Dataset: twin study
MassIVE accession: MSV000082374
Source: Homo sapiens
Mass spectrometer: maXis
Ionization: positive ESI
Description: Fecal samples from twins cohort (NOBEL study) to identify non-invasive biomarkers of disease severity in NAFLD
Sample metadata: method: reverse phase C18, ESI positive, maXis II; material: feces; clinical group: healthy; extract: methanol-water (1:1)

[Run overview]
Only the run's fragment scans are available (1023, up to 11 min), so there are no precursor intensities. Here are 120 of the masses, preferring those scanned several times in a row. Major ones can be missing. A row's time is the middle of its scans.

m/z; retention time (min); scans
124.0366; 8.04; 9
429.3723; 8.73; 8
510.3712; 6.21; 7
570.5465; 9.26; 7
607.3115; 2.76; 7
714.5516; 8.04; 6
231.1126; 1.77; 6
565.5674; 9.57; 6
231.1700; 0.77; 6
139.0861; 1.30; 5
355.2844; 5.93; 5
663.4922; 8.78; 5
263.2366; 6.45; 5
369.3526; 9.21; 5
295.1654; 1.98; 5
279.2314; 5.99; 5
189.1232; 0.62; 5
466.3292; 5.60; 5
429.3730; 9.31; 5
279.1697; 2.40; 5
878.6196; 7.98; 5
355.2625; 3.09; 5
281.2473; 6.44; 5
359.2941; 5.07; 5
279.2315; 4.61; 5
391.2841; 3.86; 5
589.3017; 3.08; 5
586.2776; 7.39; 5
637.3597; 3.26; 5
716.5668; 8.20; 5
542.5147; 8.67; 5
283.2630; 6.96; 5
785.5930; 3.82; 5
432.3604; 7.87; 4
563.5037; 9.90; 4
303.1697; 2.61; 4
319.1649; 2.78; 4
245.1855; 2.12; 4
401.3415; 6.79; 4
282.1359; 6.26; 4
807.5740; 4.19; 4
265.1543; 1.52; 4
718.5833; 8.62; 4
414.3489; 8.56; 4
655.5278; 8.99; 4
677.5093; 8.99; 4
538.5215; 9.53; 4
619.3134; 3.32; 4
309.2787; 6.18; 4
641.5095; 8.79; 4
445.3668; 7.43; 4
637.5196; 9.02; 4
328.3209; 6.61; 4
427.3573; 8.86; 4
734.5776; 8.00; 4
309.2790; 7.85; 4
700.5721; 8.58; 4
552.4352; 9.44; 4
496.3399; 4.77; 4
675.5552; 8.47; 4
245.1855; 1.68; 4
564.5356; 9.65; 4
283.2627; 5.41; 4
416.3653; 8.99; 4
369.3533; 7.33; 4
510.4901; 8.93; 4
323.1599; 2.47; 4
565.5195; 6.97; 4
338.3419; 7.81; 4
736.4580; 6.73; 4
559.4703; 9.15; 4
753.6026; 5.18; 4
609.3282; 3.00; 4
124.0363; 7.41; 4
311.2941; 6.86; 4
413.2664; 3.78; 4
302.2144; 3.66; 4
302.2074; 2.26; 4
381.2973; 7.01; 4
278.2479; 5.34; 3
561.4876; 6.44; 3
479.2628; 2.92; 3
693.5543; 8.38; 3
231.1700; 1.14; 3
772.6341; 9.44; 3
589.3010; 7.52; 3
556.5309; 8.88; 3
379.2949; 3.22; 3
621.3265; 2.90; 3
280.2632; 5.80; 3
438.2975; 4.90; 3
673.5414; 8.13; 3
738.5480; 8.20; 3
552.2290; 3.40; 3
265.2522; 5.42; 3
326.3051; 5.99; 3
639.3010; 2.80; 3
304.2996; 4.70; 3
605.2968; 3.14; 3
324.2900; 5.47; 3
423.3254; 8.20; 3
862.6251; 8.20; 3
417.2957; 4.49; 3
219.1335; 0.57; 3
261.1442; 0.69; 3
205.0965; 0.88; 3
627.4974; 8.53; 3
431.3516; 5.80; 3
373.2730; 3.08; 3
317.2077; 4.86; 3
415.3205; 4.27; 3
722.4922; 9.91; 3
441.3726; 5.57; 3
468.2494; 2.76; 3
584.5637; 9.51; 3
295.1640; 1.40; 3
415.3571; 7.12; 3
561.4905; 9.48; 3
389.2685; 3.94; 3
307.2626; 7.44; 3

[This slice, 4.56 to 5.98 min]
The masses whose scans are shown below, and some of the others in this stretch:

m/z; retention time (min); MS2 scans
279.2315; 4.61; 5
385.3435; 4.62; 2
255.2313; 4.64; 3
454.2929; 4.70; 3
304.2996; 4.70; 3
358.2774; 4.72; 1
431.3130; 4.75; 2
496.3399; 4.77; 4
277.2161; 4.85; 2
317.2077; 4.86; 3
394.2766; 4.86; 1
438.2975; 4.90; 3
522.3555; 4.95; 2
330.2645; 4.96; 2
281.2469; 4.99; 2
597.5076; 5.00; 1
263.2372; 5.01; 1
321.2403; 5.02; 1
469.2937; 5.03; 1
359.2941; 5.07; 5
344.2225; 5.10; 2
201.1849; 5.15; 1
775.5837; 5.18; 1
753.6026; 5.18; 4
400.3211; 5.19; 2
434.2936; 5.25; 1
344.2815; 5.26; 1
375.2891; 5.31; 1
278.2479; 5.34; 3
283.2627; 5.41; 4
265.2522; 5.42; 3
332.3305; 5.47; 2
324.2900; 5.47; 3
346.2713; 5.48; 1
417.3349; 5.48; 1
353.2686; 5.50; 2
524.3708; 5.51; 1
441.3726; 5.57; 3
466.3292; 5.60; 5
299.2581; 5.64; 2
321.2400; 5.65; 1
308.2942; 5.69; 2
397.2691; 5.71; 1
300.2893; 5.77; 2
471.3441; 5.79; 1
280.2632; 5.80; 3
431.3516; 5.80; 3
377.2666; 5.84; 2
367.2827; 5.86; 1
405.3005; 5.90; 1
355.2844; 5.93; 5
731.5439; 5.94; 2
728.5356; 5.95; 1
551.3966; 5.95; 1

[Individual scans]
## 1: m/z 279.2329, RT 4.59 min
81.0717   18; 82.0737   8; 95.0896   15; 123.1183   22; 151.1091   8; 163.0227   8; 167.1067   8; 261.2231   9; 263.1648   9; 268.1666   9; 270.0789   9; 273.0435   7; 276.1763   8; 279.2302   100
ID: The ion is C18H31O2+. This scan alone may not settle the call.

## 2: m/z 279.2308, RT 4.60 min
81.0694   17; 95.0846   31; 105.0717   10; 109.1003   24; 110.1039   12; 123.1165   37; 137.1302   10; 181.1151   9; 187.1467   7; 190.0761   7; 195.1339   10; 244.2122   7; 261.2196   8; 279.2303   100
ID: The ion is C18H31O2+.

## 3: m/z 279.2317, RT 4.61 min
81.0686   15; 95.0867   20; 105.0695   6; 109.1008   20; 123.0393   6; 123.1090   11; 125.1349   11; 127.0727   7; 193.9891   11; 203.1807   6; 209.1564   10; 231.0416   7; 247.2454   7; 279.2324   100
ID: Tentative composition C18H31O2+.

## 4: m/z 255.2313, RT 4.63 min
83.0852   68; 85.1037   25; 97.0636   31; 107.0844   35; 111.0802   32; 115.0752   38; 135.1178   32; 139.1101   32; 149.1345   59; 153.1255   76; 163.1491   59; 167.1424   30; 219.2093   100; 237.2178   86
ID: The ion is C16H31O2+.

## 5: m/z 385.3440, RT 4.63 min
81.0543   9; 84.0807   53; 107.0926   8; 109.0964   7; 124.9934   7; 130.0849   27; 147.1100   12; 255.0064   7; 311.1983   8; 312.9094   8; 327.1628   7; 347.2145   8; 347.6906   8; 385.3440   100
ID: The ion is C22H45N2O3+. This scan alone may not settle the call.

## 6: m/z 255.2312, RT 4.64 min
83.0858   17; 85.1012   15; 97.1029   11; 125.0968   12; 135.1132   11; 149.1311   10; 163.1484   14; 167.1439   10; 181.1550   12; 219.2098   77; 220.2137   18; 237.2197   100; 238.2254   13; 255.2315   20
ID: The ion is C16H31O2+.
Structure candidates for C16H30O2 [M+H]+, most likely first:
  5-hexadecanolide, CCCCCCCCCCCC1CCCC(=O)O1: 0.35
  something else: 0.65
Peaks:
  83.0858 C6H11+
  85.1012 C6H13+
  125.0968 C8H13O+
  219.2098 C16H27+ (2 H2O lost)
  237.2197 C16H29O+ (H2O lost)
  255.2315 precursor

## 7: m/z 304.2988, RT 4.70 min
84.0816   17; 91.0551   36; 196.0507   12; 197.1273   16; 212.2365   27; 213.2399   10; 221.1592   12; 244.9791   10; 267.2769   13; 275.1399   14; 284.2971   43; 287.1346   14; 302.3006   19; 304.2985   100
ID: Tentative composition C21H38N+.

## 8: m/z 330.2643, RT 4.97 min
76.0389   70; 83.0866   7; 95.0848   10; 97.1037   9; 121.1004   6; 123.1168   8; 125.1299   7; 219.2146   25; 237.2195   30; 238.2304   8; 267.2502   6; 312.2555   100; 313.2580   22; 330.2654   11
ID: The ion is C18H36NO4+. This scan alone may not settle the call.

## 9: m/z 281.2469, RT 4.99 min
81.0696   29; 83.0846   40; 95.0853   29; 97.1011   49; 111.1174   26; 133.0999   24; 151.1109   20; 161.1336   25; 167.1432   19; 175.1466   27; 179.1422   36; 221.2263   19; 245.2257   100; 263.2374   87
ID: Likely formula C18H32O2 ([M+H]+, ion C18H33O2+). Class: Fatty Acyls.
Peaks:
  81.0696 C6H9+
  83.0846 C6H11+
  95.0853 C7H11+
  97.1011 C7H13+
  111.1174 C8H15+
  151.1109 C10H15O+
  167.1432 C11H19O+
  179.1422 C12H19O+
  221.2263 C16H29+ (C2H4O2 lost)
  245.2257 C18H29+ (2 H2O lost)
  263.2374 C18H31O+ (H2O lost)

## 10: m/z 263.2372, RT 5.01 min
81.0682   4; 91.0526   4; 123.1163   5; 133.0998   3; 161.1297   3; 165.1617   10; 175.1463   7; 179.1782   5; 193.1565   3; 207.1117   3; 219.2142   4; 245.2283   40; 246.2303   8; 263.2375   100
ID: Comes out with scan 9, and together they fit one molecule, C18H32O2, as [M+H]+ there and [M+H-H2O]+ here. That would make the ion C18H31O+.

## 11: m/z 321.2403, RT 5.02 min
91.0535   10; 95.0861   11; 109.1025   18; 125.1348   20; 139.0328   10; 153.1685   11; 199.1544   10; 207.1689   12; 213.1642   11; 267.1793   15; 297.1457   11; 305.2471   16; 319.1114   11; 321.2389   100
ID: Tentative composition C18H34NaO3+. This scan alone may not settle the call.

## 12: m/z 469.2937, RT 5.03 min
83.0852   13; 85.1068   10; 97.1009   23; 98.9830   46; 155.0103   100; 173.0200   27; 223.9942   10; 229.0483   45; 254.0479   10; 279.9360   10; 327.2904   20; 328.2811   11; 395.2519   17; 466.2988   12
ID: Likely the lipid LPG O-16:1 (C22H45O8P, [M+H]+).
Peaks:
  83.0852 C6H11+
  97.1009 C7H13+
  98.9830 H4O4P+
  155.0103 C3H8O5P+
  173.0200 C3H10O6P+
  327.2904 C20H39O3+

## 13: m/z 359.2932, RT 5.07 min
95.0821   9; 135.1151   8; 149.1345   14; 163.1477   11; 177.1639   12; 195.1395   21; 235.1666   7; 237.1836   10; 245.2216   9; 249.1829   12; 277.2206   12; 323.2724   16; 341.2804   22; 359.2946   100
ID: The ion is C24H39O2+.

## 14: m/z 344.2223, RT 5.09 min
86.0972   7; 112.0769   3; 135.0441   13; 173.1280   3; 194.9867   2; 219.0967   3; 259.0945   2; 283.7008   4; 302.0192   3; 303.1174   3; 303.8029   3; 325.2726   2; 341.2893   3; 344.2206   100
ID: Likely formula C21H29NO3 ([M+H]+, ion C21H30NO3+).

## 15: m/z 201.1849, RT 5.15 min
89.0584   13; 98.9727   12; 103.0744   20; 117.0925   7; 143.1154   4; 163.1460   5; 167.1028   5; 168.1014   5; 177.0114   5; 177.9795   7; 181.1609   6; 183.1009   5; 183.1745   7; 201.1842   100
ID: The ion is C12H25O2+.

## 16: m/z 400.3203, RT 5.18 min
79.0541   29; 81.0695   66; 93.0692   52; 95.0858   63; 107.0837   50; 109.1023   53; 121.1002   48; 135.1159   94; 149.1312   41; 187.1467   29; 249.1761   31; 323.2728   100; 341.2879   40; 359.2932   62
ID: Tentative composition C26H42NO2+.

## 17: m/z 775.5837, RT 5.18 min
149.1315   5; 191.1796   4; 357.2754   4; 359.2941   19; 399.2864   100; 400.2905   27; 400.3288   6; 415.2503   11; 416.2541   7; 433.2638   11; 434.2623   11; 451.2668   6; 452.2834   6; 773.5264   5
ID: The ion is C48H80NaO6+.
Peaks:
  149.1315 C11H17+
  191.1796 C14H23+
  359.2941 C24H39O2+
  434.2623 C23H39NaO6+•

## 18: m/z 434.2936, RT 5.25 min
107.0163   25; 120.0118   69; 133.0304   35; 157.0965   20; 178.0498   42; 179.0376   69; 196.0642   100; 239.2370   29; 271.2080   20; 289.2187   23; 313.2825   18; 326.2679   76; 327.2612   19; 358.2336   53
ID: Tentative composition C22H44NO5S+.
Structure candidates for C22H43NO5S [M+H]+, most likely first:
  CCCCCCCCCCCCCCCC(=O)NC(CSCC(O)CO)C(=O)O: 0.15
  CCCCCCCCCCCCCCCC(=O)NC(CSC(C)C(O)O)C(=O)O: 0.04
  something else: 0.81
Peaks:
  107.0163 C3H7O2S+
  120.0118 C3H6NO2S+
  179.0376 C6H11O4S+
  196.0642 C6H14NO4S+
  239.2370 C16H31O+
  271.2080 C16H31OS+
  289.2187 C16H33O2S+
  326.2679 C19H36NO3+

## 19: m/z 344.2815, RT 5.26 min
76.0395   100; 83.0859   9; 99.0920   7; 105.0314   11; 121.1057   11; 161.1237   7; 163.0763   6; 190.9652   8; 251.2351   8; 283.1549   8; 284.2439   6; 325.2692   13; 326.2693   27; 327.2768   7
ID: By mass alone: 99.0920 C5H11N2+, 83.0859 C6H11+, 76.0395 C2H6NO2+. No formula scored well. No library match.

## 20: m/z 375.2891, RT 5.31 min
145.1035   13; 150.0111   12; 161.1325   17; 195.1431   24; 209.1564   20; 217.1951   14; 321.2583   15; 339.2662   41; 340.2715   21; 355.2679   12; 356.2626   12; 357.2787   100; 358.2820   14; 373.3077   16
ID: The ion is C24H39O3+.

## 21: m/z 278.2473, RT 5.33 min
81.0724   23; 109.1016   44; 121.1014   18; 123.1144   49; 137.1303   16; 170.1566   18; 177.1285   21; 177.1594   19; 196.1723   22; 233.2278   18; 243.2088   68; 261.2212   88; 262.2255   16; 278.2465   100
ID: The ion is C18H32NO+.

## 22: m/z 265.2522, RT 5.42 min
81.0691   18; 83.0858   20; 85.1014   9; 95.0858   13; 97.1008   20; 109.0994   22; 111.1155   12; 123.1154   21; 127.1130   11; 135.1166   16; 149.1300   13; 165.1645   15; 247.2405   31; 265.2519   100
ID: The ion is C18H33O+.

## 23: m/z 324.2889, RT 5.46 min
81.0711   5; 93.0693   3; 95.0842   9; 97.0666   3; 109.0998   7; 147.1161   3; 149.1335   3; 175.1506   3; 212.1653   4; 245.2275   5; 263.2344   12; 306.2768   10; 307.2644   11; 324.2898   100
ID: The ion is C20H38NO2+. This scan alone may not settle the call.

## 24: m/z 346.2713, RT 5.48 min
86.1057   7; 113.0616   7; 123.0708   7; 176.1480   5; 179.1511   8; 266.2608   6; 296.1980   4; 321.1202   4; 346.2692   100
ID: The ion is C20H37NNaO2+. Another ion of the same compound would help confirm this.

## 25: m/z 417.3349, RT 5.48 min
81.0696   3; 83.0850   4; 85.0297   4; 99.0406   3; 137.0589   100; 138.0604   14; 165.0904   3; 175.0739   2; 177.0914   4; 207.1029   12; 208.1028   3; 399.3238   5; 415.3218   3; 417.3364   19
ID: The ion is C27H45O3+. This scan alone may not settle the call.
Peaks:
  83.0850 C6H11+
  137.0589 C8H9O2+
  177.0914 C11H13O2+
  399.3238 C27H43O2+ (H2O lost)
  417.3364 precursor

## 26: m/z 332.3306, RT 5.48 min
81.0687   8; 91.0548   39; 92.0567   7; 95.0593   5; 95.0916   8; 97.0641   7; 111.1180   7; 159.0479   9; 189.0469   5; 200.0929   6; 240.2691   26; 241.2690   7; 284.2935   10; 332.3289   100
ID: [M]+ of C23H42N; probably Benzyl-dimethyl-tetradecylammonium, CCCCCCCCCCCCCC[N+](C)(C)Cc1ccccc1 or a near isomer.

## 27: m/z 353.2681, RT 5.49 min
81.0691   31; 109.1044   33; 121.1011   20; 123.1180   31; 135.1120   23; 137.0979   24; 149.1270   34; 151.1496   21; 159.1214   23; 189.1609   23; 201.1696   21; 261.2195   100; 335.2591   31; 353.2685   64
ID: The ion is C21H37O4+.

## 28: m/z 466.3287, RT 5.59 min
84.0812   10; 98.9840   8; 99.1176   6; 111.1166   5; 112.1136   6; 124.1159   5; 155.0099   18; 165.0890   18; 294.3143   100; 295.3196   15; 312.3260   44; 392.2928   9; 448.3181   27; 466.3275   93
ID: C23H48NO6P, [M+H]+: LPE O-18:1 or an isomer (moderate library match).
Peaks:
  84.0812 C5H10N+
  98.9840 H4O4P+
  155.0099 C3H8O5P+
  294.3143 C20H40N+
  312.3260 C20H42NO+
  392.2928 C20H43NO4P+ (C3H6O2 lost)
  466.3275 precursor

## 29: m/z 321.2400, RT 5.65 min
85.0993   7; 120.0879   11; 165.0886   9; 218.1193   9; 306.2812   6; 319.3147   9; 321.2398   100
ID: Tentative composition C18H34NaO3+. This scan alone may not settle the call.

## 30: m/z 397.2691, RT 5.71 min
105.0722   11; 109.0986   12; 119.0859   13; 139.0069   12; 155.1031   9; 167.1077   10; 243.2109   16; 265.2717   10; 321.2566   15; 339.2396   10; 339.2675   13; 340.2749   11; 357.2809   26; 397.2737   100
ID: By mass alone: 119.0859 C9H11+. No formula scored well. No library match.

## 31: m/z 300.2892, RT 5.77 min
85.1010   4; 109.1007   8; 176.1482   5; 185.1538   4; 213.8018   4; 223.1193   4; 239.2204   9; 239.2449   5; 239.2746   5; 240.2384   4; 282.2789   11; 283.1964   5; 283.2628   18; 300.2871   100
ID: [M+H]+ of C18H37NO2; probably Palmitoylethanolamide, CCCCCCCCCCCCCCCC(=O)NCCO or a near isomer.

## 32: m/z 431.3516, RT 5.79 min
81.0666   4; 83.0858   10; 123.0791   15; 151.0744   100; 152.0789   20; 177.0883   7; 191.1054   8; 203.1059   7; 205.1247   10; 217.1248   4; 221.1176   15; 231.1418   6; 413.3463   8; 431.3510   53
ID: The ion is C28H47O3+. This scan alone may not settle the call.
Peaks:
  83.0858 C6H11+
  151.0744 C9H11O2+
  191.1054 C12H15O2+
  203.1059 C13H15O2+
  221.1176 C13H17O3+
  431.3510 precursor

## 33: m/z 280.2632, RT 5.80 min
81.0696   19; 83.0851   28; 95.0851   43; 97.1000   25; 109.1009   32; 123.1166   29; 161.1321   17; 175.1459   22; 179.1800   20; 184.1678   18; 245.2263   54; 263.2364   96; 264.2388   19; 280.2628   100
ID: Likely the lipid FA 18:2 amide (C18H33NO, [M+H]+).
Peaks:
  81.0696 C6H9+
  83.0851 C6H11+
  95.0851 C7H11+
  97.1000 C7H13+
  109.1009 C8H13+
  123.1166 C9H15+
  179.1800 C13H23+
  245.2263 C18H29+ (H2O + NH3 lost)
  263.2364 C18H31O+ (NH3 lost)
  280.2628 precursor

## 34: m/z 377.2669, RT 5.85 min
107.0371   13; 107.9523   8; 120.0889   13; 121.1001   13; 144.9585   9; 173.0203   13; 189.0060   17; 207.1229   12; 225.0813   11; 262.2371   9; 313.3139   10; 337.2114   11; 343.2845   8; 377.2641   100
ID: Tentative composition C21H38NaO4+. This scan alone may not settle the call.

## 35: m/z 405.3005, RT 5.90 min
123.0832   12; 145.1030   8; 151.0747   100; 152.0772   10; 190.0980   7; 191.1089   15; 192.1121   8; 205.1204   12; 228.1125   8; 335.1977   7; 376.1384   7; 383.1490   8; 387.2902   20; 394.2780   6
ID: Tentative composition C25H41O4+.
Structure candidates for C25H40O4 [M+H]+, most likely first:
  11'-Carboxy-gamma-chromanol, Cc1c(O)cc2c(c1C)OC(C)(CCCC(C)CCCC(C)CCC(=O)O)CC2: 0.19
  COCCCOc1cc(CC(CC=CCC(C=O)C(C)C)C(C)C)ccc1OC: 0.05
  something else: 0.76
Peaks:
  151.0747 C9H11O2+
  387.2902 C25H39O3+ (H2O lost)

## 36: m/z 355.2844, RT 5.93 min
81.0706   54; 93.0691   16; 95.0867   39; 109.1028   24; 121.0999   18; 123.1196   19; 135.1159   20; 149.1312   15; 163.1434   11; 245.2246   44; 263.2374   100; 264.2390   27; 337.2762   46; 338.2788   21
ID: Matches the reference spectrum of MG 18:2: C21H38O4, ion [M+H]+.
Peaks:
  81.0706 C6H9+
  93.0691 C7H9+
  135.1159 C10H15+
  245.2246 C18H29+
  263.2374 C18H31O+ (C3H8O3 lost)

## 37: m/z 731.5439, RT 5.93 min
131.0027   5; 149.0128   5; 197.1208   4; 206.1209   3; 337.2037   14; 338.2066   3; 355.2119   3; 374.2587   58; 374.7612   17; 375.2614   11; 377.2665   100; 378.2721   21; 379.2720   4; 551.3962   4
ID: Elutes with scan 36, and the two masses fit one molecule, C21H38O4, as [M+H]+ there and [2M+Na]+ here. The ion is then C42H76NaO8+.

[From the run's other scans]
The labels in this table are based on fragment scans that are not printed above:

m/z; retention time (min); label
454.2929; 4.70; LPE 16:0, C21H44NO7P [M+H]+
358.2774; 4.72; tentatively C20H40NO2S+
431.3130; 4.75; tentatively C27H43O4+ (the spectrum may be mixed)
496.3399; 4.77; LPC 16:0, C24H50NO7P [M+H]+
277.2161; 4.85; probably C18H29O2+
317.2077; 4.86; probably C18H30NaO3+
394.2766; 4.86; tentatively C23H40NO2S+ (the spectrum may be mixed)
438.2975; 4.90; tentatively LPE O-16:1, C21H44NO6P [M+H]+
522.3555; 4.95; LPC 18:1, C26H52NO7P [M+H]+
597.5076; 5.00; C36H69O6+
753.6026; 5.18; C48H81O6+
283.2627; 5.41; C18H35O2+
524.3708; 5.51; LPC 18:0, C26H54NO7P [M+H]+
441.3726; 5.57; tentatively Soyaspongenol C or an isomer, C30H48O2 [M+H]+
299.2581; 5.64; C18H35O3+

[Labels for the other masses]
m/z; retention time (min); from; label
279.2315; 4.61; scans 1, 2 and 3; probably C18H31O2+
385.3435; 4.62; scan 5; probably C22H45N2O3+
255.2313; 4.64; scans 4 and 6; probably C16H31O2+
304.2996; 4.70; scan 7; tentatively C21H38N+
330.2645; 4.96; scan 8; probably C18H36NO4+
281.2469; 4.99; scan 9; probably C18H32O2 [M+H]+
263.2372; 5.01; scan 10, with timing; probably [M+H-H2O]+ of the molecule that gives 281.2469 (C18H32O2)
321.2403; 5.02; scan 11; tentatively C18H34NaO3+
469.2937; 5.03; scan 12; likely LPG O-16:1, C22H45O8P [M+H]+
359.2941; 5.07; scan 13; probably C24H39O2+
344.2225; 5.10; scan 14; probably C21H29NO3 [M+H]+
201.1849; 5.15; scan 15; probably C12H25O2+
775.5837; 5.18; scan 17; C48H80NaO6+
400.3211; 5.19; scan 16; tentatively C26H42NO2+
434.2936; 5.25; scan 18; tentatively C22H44NO5S+
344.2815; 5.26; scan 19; no label
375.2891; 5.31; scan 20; probably C24H39O3+
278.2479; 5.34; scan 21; probably C18H32NO+
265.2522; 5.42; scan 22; probably C18H33O+
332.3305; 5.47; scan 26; likely Benzyl-dimethyl-tetradecylammonium or an isomer, C23H42N [M]+, usually a lab contaminant
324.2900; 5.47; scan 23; probably C20H38NO2+
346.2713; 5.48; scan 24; probably C20H37NNaO2+
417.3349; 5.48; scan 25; probably C27H45O3+
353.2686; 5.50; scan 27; probably C21H37O4+
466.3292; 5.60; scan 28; tentatively LPE O-18:1 or an isomer, C23H48NO6P [M+H]+
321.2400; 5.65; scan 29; tentatively C18H34NaO3+
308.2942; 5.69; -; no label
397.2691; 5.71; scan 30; no label
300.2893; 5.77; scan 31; likely Palmitoylethanolamide or an isomer, C18H37NO2 [M+H]+
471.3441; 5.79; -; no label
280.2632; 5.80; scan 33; likely FA 18:2 amide, C18H33NO [M+H]+
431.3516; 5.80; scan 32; probably C28H47O3+
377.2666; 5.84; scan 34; tentatively C21H38NaO4+
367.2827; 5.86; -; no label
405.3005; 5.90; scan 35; tentatively C25H41O4+
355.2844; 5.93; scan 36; putatively MG 18:2, C21H38O4 [M+H]+
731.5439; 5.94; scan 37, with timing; probably [2M+Na]+ of the molecule that gives 355.2844 (putatively MG 18:2)
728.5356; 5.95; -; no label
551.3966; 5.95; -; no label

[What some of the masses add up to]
- At 4.99 min, 2 masses probably come from one molecule, C18H32O2: 281.2469 [M+H]+ and 263.2372 [M+H-H2O]+.
- At 5.93 min, 2 masses probably come from one molecule, putatively MG 18:2 (C21H38O4): 355.2844 [M+H]+ and 731.5439 [2M+Na]+.